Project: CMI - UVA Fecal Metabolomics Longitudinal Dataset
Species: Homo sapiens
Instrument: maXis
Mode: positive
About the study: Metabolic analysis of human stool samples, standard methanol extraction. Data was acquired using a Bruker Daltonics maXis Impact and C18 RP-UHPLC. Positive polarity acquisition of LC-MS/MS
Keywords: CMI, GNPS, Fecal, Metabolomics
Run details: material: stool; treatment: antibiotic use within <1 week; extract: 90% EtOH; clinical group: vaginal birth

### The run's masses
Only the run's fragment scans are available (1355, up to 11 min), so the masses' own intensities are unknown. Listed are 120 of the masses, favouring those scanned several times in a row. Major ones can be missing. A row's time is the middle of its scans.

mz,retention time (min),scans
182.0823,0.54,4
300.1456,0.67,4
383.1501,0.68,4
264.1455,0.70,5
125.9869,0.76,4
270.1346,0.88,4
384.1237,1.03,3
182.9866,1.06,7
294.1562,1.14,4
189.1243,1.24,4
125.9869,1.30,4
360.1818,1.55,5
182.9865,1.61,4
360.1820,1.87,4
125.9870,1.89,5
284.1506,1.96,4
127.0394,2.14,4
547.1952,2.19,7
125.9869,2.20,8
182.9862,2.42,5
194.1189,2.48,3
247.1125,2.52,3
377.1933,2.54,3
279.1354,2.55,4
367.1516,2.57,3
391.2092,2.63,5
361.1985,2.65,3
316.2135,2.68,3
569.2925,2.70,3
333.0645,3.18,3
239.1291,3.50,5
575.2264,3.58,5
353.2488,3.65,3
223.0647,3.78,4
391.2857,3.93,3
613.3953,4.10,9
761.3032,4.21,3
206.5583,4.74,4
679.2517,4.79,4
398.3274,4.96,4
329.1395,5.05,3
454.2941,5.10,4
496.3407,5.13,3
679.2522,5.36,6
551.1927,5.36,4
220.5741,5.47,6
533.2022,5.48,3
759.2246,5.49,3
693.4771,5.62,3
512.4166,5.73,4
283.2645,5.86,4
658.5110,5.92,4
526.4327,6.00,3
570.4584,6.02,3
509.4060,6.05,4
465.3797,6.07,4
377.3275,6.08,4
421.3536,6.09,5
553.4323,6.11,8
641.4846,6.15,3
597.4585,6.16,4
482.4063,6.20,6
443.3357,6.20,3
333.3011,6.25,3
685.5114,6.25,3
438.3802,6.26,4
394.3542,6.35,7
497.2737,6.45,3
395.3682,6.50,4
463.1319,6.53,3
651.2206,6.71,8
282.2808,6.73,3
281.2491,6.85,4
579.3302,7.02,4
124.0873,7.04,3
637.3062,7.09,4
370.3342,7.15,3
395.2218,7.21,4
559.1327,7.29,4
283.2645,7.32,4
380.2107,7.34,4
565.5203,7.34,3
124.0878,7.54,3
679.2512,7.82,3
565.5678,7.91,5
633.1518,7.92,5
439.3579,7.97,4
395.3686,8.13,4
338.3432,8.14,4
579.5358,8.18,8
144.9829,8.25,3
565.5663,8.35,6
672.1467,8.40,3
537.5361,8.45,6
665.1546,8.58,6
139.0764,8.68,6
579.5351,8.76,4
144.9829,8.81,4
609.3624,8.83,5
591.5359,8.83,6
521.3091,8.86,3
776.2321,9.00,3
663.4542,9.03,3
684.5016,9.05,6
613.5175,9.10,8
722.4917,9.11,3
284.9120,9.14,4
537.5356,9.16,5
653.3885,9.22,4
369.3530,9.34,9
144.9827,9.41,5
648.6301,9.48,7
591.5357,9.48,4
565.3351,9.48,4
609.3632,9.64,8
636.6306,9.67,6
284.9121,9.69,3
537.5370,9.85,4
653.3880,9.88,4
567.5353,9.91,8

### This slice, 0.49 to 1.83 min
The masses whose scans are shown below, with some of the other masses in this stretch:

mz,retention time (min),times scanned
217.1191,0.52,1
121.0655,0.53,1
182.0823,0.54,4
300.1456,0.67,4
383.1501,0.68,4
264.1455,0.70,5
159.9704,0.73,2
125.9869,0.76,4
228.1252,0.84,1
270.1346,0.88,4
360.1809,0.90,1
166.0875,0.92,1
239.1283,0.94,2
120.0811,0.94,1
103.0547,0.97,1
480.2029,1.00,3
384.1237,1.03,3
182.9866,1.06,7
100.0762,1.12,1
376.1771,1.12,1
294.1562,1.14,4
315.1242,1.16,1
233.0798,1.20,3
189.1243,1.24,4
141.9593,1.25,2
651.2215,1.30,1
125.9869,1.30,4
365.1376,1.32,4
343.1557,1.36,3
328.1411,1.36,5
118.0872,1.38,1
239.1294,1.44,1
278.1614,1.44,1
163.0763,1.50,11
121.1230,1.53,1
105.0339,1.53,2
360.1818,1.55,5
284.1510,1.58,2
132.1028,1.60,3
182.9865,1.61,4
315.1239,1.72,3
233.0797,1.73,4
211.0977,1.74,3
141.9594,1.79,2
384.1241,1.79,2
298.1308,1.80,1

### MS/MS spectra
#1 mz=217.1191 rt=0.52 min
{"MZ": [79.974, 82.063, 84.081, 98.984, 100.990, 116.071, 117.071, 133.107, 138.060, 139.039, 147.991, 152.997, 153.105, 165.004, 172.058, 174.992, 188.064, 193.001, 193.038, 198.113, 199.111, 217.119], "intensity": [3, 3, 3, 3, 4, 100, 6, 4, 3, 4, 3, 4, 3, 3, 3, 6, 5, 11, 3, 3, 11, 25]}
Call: Likely formula C9H16N2O4 ([M+H]+, ion C9H17N2O4+). Estimated probability 0.93. Likely class: Carboxylic acids and derivatives.
Assigned peaks:
- 217.119 C9H17N2O4+ precursor
- 116.071 C5H10NO2+
Ranked candidates for C9H16N2O4 [M+H]+:
- 0.32 H-thr-pro-oh, CC(O)C(N)C(=O)N1CCCC1C(=O)O
- 0.68 not listed

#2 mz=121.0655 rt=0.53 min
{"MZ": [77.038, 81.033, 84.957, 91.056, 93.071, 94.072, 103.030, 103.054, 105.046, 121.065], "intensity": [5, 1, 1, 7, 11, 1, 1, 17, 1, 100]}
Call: Composition C8H9O+; not identified further. Estimated probability 1.00.
Assigned peaks:
- 121.065 C8H9O+ precursor
- 103.054 C8H7+ loss of H2O
- 93.071 C7H9+ loss of CO
- 77.038 C6H5+ loss of C2H4O

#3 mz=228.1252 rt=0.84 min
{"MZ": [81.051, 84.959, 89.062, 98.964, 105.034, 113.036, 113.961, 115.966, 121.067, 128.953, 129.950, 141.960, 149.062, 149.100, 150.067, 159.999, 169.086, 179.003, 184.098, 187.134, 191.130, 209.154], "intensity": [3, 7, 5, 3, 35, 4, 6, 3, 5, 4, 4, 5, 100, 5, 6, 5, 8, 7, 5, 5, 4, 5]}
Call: Composition C11H18NO4+; not identified further. This scan alone may not settle the call. Some main peaks are unassigned, so the spectrum may be mixed.

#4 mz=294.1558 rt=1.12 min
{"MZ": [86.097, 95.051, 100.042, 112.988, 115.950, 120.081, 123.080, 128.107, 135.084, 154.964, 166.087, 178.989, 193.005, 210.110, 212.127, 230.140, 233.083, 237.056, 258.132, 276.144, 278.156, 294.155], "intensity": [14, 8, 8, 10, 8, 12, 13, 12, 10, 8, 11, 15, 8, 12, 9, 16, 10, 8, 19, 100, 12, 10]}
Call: Composition C12H24NO7+; not identified further. Estimated probability 0.99.
Assigned peaks:
- 294.155 C12H24NO7+ precursor
- 276.144 C12H22NO6+ loss of H2O
- 230.140 C11H20NO4+ loss of CH2O2 + H2O
- 166.087 C9H12NO2+
- 128.107 C7H14NO+
- 123.080 C8H11O+
- 120.081 C8H10N+
- 112.988 C4HO4+
- 86.097 C5H12N+

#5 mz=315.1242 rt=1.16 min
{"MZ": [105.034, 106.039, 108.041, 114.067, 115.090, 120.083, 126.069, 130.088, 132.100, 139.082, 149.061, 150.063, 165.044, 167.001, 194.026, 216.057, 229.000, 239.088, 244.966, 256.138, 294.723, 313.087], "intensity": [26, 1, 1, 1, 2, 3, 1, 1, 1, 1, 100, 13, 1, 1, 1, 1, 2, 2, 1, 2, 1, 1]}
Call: Tentatively Diethylene glycol dibenzoate, O=C(OCCOCCOC(=O)c1ccccc1)c1ccccc1 (C18H18O5, [M+H]+). This scan alone may not settle the call. Estimated probability 0.56.
Assigned peaks:
- 149.061 C9H9O2+
- 105.034 C7H5O+
Ranked candidates for C18H18O5 [M+H]+:
- 0.56 Diethylene glycol dibenzoate, O=C(OCCOCCOC(=O)c1ccccc1)c1ccccc1
- 0.44 not listed

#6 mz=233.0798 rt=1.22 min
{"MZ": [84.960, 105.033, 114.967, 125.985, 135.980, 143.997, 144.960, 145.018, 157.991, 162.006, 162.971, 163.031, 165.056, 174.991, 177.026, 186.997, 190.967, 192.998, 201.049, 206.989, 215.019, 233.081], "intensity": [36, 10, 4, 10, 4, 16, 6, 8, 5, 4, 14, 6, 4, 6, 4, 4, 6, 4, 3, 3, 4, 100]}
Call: Composition C11H14NaO4+; not identified further. Another ion of the same compound would help confirm this.

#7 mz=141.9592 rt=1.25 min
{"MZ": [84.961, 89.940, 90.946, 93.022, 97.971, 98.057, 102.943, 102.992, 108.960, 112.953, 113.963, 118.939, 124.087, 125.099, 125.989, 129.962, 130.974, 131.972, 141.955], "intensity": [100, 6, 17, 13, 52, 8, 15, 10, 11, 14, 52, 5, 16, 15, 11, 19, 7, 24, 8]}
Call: Reads as inorganic or metal-containing ion. Estimated probability 0.80.

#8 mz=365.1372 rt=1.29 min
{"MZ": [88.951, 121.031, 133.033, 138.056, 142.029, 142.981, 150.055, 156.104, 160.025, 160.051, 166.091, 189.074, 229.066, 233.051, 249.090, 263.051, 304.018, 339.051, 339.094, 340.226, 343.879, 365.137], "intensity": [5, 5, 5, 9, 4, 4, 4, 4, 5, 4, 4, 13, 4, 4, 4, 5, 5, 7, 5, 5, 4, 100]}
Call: Composition C20H22NaO5+; not identified further. Another ion of the same compound would help confirm this.

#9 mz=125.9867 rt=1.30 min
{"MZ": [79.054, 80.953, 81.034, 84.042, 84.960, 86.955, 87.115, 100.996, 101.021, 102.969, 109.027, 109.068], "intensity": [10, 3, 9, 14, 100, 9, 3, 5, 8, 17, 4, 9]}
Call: Likely calcium adduct ion: CaC3H4NO2+. Estimated probability 0.65.

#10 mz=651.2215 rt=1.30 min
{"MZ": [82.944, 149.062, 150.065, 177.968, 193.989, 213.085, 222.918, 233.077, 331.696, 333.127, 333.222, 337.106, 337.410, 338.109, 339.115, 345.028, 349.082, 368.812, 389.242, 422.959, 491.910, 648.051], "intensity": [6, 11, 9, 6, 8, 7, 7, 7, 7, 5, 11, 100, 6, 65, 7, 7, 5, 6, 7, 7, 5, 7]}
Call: Ion formula probably C36H36NaO10+. This scan alone may not settle the call. Estimated probability 0.76.
Assigned peaks:
- 337.106 C18H18NaO5+
- 333.127 C23H18NaO+

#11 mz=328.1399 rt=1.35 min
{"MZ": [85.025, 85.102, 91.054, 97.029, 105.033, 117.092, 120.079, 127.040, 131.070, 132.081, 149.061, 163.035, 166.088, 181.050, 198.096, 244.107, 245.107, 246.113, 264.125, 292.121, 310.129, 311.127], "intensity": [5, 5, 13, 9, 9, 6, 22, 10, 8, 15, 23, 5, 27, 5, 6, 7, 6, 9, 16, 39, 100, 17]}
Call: Likely formula C15H21NO7 ([M+H]+, ion C15H22NO7+). Estimated probability 0.98.
Assigned peaks:
- 310.129 C15H20NO6+ loss of H2O
- 264.125 C14H18NO4+ loss of CH2O2 + H2O
- 246.113 C14H16NO3+
- 181.050 C9H9O4+
- 166.088 C9H12NO2+
- 149.061 C9H9O2+
- 132.081 C9H10N+
- 127.040 C6H7O3+
- 117.092 C6H13O2+
- 105.033 C7H5O+
- 97.029 C5H5O2+
- 91.054 C7H7+
- 85.102 C6H13+

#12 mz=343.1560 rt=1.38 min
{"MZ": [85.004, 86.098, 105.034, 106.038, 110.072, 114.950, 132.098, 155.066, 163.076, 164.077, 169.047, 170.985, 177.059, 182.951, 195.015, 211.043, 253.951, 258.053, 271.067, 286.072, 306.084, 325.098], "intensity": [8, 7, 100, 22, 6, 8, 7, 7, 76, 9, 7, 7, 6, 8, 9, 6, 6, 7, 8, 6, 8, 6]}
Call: Likely Di(propylene glycol) dibenzoate, CC(COCC(C)OC(=O)c1ccccc1)OC(=O)c1ccccc1 or a close isomer (C20H22O5, [M+H]+). Estimated probability 0.75.
Assigned peaks:
- 163.076 C10H11O2+
- 105.034 C7H5O+
Ranked candidates for C20H22O5 [M+H]+:
- 0.43 Di(propylene glycol) dibenzoate, CC(COCC(C)OC(=O)c1ccccc1)OC(=O)c1ccccc1
- 0.12 2-(2-benzoyloxypropoxy)propyl benzoate, CC(COC(=O)c1ccccc1)OCC(C)OC(=O)c1ccccc1
- 0.12 3-(2-benzoyloxypropoxy)propyl benzoate, CC(COCCCOC(=O)c1ccccc1)OC(=O)c1ccccc1
- 0.10 3-(3-benzoyloxypropoxy)propyl benzoate, O=C(OCCCOCCCOC(=O)c1ccccc1)c1ccccc1
- 0.23 not listed

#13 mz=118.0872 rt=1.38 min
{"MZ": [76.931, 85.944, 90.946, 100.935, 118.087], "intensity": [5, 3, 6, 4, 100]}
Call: Ion formula probably C5H12NO2+. This scan alone may not settle the call.

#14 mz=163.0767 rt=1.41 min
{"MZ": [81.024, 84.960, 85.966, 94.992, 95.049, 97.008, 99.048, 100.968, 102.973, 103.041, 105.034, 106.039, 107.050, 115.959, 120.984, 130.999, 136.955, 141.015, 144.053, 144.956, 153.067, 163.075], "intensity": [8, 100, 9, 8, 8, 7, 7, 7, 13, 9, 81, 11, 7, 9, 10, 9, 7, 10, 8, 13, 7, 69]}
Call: Ion formula probably C10H11O2+. Possibly formed in the source.

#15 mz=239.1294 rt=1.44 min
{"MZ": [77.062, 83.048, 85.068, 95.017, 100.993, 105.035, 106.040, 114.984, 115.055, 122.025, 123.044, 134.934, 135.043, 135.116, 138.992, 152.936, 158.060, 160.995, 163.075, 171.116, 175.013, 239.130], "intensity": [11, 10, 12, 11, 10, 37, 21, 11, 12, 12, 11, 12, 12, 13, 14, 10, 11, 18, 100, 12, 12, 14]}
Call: Composition C13H19O4+; not identified further. This scan alone may not settle the call. Some main peaks are unassigned, so the spectrum may be mixed.

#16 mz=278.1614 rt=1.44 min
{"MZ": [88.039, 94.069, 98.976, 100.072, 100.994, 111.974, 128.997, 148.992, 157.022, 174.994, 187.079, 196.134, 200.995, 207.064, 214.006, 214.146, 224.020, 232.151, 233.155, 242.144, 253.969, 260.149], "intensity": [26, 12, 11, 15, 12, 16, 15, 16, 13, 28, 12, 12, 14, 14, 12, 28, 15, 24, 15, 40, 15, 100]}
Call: Ion formula probably C12H24NO6+. This scan alone may not settle the call. Some main peaks are unassigned, so the spectrum may be mixed.

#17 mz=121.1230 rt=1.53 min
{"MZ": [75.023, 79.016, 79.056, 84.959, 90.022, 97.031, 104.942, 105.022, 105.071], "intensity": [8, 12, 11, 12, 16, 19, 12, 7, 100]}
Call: Ion formula probably C6H17O2+. Another ion of the same compound would help confirm this. Some main peaks are unassigned, so the spectrum may be mixed.

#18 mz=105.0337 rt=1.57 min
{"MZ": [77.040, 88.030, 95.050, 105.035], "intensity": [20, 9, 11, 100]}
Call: Composition C7H5O+; not identified further. Estimated probability 0.91.
Assigned peaks:
- 105.035 C7H5O+ precursor
- 77.040 C6H5+ loss of CO

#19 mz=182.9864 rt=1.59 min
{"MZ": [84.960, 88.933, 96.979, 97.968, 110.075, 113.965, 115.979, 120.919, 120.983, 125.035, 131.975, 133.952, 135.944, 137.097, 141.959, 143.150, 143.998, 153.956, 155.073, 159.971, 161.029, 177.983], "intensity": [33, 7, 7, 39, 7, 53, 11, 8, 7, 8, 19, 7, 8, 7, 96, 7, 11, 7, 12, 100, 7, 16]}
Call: Reads as inorganic or metal-containing ion. Estimated probability 0.80.

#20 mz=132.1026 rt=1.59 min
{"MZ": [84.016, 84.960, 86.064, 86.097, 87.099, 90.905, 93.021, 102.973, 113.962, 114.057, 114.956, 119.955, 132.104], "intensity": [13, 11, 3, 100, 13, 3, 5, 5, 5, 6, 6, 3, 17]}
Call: Likely formula C6H13NO2 ([M+H]+, ion C6H14NO2+). Estimated probability 0.92. Likely class: Carboxylic acids and derivatives. This scan alone may not settle the call.
Assigned peaks:
- 132.104 C6H14NO2+ precursor
- 86.097 C5H12N+ loss of CH2O2
Ranked candidates for C6H13NO2 [M+H]+:
- 0.43 Leucine, CC(C)CC(N)C(=O)O
- 0.07 Isoleucine, CCC(C)C(N)C(=O)O
- 0.50 not listed

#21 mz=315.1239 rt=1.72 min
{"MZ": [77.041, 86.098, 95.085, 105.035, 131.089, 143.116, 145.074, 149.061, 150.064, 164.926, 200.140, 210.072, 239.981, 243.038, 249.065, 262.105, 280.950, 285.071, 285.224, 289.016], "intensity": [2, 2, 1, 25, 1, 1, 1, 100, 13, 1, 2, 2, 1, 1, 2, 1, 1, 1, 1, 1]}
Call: Tentatively Diethylene glycol dibenzoate, O=C(OCCOCCOC(=O)c1ccccc1)c1ccccc1 (C18H18O5, [M+H]+). Another ion of the same compound would help confirm this. Estimated probability 0.56.
Assigned peaks:
- 149.061 C9H9O2+
- 105.035 C7H5O+

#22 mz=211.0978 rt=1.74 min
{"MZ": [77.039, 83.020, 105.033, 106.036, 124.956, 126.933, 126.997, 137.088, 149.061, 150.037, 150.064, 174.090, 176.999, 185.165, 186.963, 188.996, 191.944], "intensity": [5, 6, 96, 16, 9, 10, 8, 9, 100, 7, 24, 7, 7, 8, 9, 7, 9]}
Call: [M+H]+ of C11H14O4, probably 2-(2-Hydroxyethoxy)ethyl benzoate, O=C(OCCOCCO)c1ccccc1. Estimated probability 0.77. Likely class: Benzene and substituted derivatives. This scan alone may not settle the call.
Assigned peaks:
- 149.061 C9H9O2+ (*CCOC(=O)c1ccccc1)
- 105.033 C7H5O+ benzoyl
- 77.039 C6H5+ phenyl
Ranked candidates for C11H14O4 [M+H]+:
- 0.77 2-(2-Hydroxyethoxy)ethyl benzoate, O=C(OCCOCCO)c1ccccc1
- 0.23 not listed

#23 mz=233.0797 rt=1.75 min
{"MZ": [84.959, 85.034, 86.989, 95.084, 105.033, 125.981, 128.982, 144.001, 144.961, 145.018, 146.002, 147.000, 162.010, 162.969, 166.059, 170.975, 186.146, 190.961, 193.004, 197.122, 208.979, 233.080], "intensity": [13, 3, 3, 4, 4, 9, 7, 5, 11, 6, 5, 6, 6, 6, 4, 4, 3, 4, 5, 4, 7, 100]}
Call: Ion formula probably C11H14NaO4+. Another ion of the same compound would help confirm this.

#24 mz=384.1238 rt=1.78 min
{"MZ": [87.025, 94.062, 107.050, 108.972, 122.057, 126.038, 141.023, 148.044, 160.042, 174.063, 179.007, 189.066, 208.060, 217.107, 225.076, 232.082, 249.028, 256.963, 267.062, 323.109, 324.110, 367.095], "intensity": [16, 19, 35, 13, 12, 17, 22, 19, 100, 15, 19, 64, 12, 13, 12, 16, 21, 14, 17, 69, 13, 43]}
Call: Likely formula C16H21N3O6S ([M+H]+, ion C16H22N3O6S+). Estimated probability 0.78.
Assigned peaks:
- 323.109 C15H19N2O4S+ loss of CH3NO2
- 267.062 C11H11N2O6+
- 249.028 C11H7NO6+•
- 232.082 C9H14NO6+
- 225.076 C11H13O5+
- 217.107 C10H17O5+
- 189.066 C10H9N2O2+
- 126.038 C6H8NS+
- 107.050 C7H7O+
Ranked candidates:
- 0.19 amoxicilloic acid, CC1(C)SC(C(NC(=O)C(N)c2ccc(O)cc2)C(=O)O)NC1C(=O)O as [M+H]+
- 0.04 4-Hydroxypenicillin V, CC1(C)SC2C(NC(=O)COc3ccc(O)cc3)C(=O)N2C1C(=O)O as [M+NH4]+
- 0.03 CC1(C)SC(C(NC(=O)C(N)c2ccccc2O)C(=O)O)NC1C(=O)O as [M+H]+ (in silico)
- 0.74 not listed

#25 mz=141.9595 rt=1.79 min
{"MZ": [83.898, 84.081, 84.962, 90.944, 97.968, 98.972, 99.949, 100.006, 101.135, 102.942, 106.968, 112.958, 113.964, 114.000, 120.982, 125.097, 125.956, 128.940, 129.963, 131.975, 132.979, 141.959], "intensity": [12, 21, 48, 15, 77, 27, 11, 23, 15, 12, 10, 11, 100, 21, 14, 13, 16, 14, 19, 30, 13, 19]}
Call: Reads as inorganic or metal-containing ion. Estimated probability 0.65.

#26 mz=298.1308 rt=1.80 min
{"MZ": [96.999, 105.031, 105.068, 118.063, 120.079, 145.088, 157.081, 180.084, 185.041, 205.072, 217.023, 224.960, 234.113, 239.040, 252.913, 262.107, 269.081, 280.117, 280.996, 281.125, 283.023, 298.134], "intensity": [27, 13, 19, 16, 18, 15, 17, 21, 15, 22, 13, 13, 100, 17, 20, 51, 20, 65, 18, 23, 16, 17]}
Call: Composition C14H20NO6+; not identified further. This scan alone may not settle the call.

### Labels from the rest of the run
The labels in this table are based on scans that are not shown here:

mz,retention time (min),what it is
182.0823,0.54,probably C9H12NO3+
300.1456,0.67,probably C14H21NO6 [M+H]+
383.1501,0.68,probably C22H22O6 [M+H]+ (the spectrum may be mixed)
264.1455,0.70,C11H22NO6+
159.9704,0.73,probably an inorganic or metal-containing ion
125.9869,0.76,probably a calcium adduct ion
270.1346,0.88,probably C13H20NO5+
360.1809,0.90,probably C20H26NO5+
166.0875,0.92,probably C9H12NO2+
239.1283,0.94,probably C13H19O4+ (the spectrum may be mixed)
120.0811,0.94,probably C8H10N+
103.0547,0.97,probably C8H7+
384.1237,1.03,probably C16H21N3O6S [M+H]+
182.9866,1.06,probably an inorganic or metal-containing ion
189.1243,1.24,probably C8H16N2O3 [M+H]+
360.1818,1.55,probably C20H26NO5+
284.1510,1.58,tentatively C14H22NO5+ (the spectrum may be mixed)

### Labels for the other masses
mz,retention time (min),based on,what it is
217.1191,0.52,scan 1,probably C9H16N2O4 [M+H]+
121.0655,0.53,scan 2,C8H9O+
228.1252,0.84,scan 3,probably C11H18NO4+ (the spectrum may be mixed)
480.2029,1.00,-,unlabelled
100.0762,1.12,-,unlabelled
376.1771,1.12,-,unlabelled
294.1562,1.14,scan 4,C12H24NO7+
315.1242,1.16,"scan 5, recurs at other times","tentatively Diethylene glycol dibenzoate, C18H18O5 [M+H]+, usually a lab contaminant (perhaps background, or a peak's tail)"
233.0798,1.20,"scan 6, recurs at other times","probably C11H14NaO4+ (perhaps background, or a peak's tail)"
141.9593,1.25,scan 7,probably an inorganic or metal-containing ion
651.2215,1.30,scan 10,tentatively C36H36NaO10+
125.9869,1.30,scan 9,probably a calcium adduct ion
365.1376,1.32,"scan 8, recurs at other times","probably C20H22NaO5+ (perhaps background, or a peak's tail)"
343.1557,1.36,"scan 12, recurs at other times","likely Di(propylene glycol) dibenzoate or an isomer, C20H22O5 [M+H]+, usually a lab contaminant (perhaps background, or a peak's tail)"
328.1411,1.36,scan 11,probably C15H21NO7 [M+H]+
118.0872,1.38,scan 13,tentatively C5H12NO2+
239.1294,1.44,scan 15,probably C13H19O4+ (the spectrum may be mixed)
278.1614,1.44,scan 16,tentatively C12H24NO6+ (the spectrum may be mixed)
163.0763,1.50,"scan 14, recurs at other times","tentatively C10H11O2+ (perhaps background, or a peak's tail)"
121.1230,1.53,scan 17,tentatively C6H17O2+ (the spectrum may be mixed)
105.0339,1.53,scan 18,C7H5O+
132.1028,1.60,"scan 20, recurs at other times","probably C6H13NO2 [M+H]+ (perhaps background, or a peak's tail)"
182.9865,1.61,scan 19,probably an inorganic or metal-containing ion
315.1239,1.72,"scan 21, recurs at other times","tentatively Diethylene glycol dibenzoate, C18H18O5 [M+H]+, usually a lab contaminant (perhaps background, or a peak's tail)"
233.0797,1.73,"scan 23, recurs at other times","tentatively C11H14NaO4+ (perhaps background, or a peak's tail)"
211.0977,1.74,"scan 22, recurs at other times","likely 2-(2-Hydroxyethoxy)ethyl benzoate, C11H14O4 [M+H]+, usually a lab contaminant (perhaps background, or a peak's tail)"
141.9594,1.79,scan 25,probably an inorganic or metal-containing ion
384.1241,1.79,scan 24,probably C16H21N3O6S [M+H]+
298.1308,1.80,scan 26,probably C14H20NO6+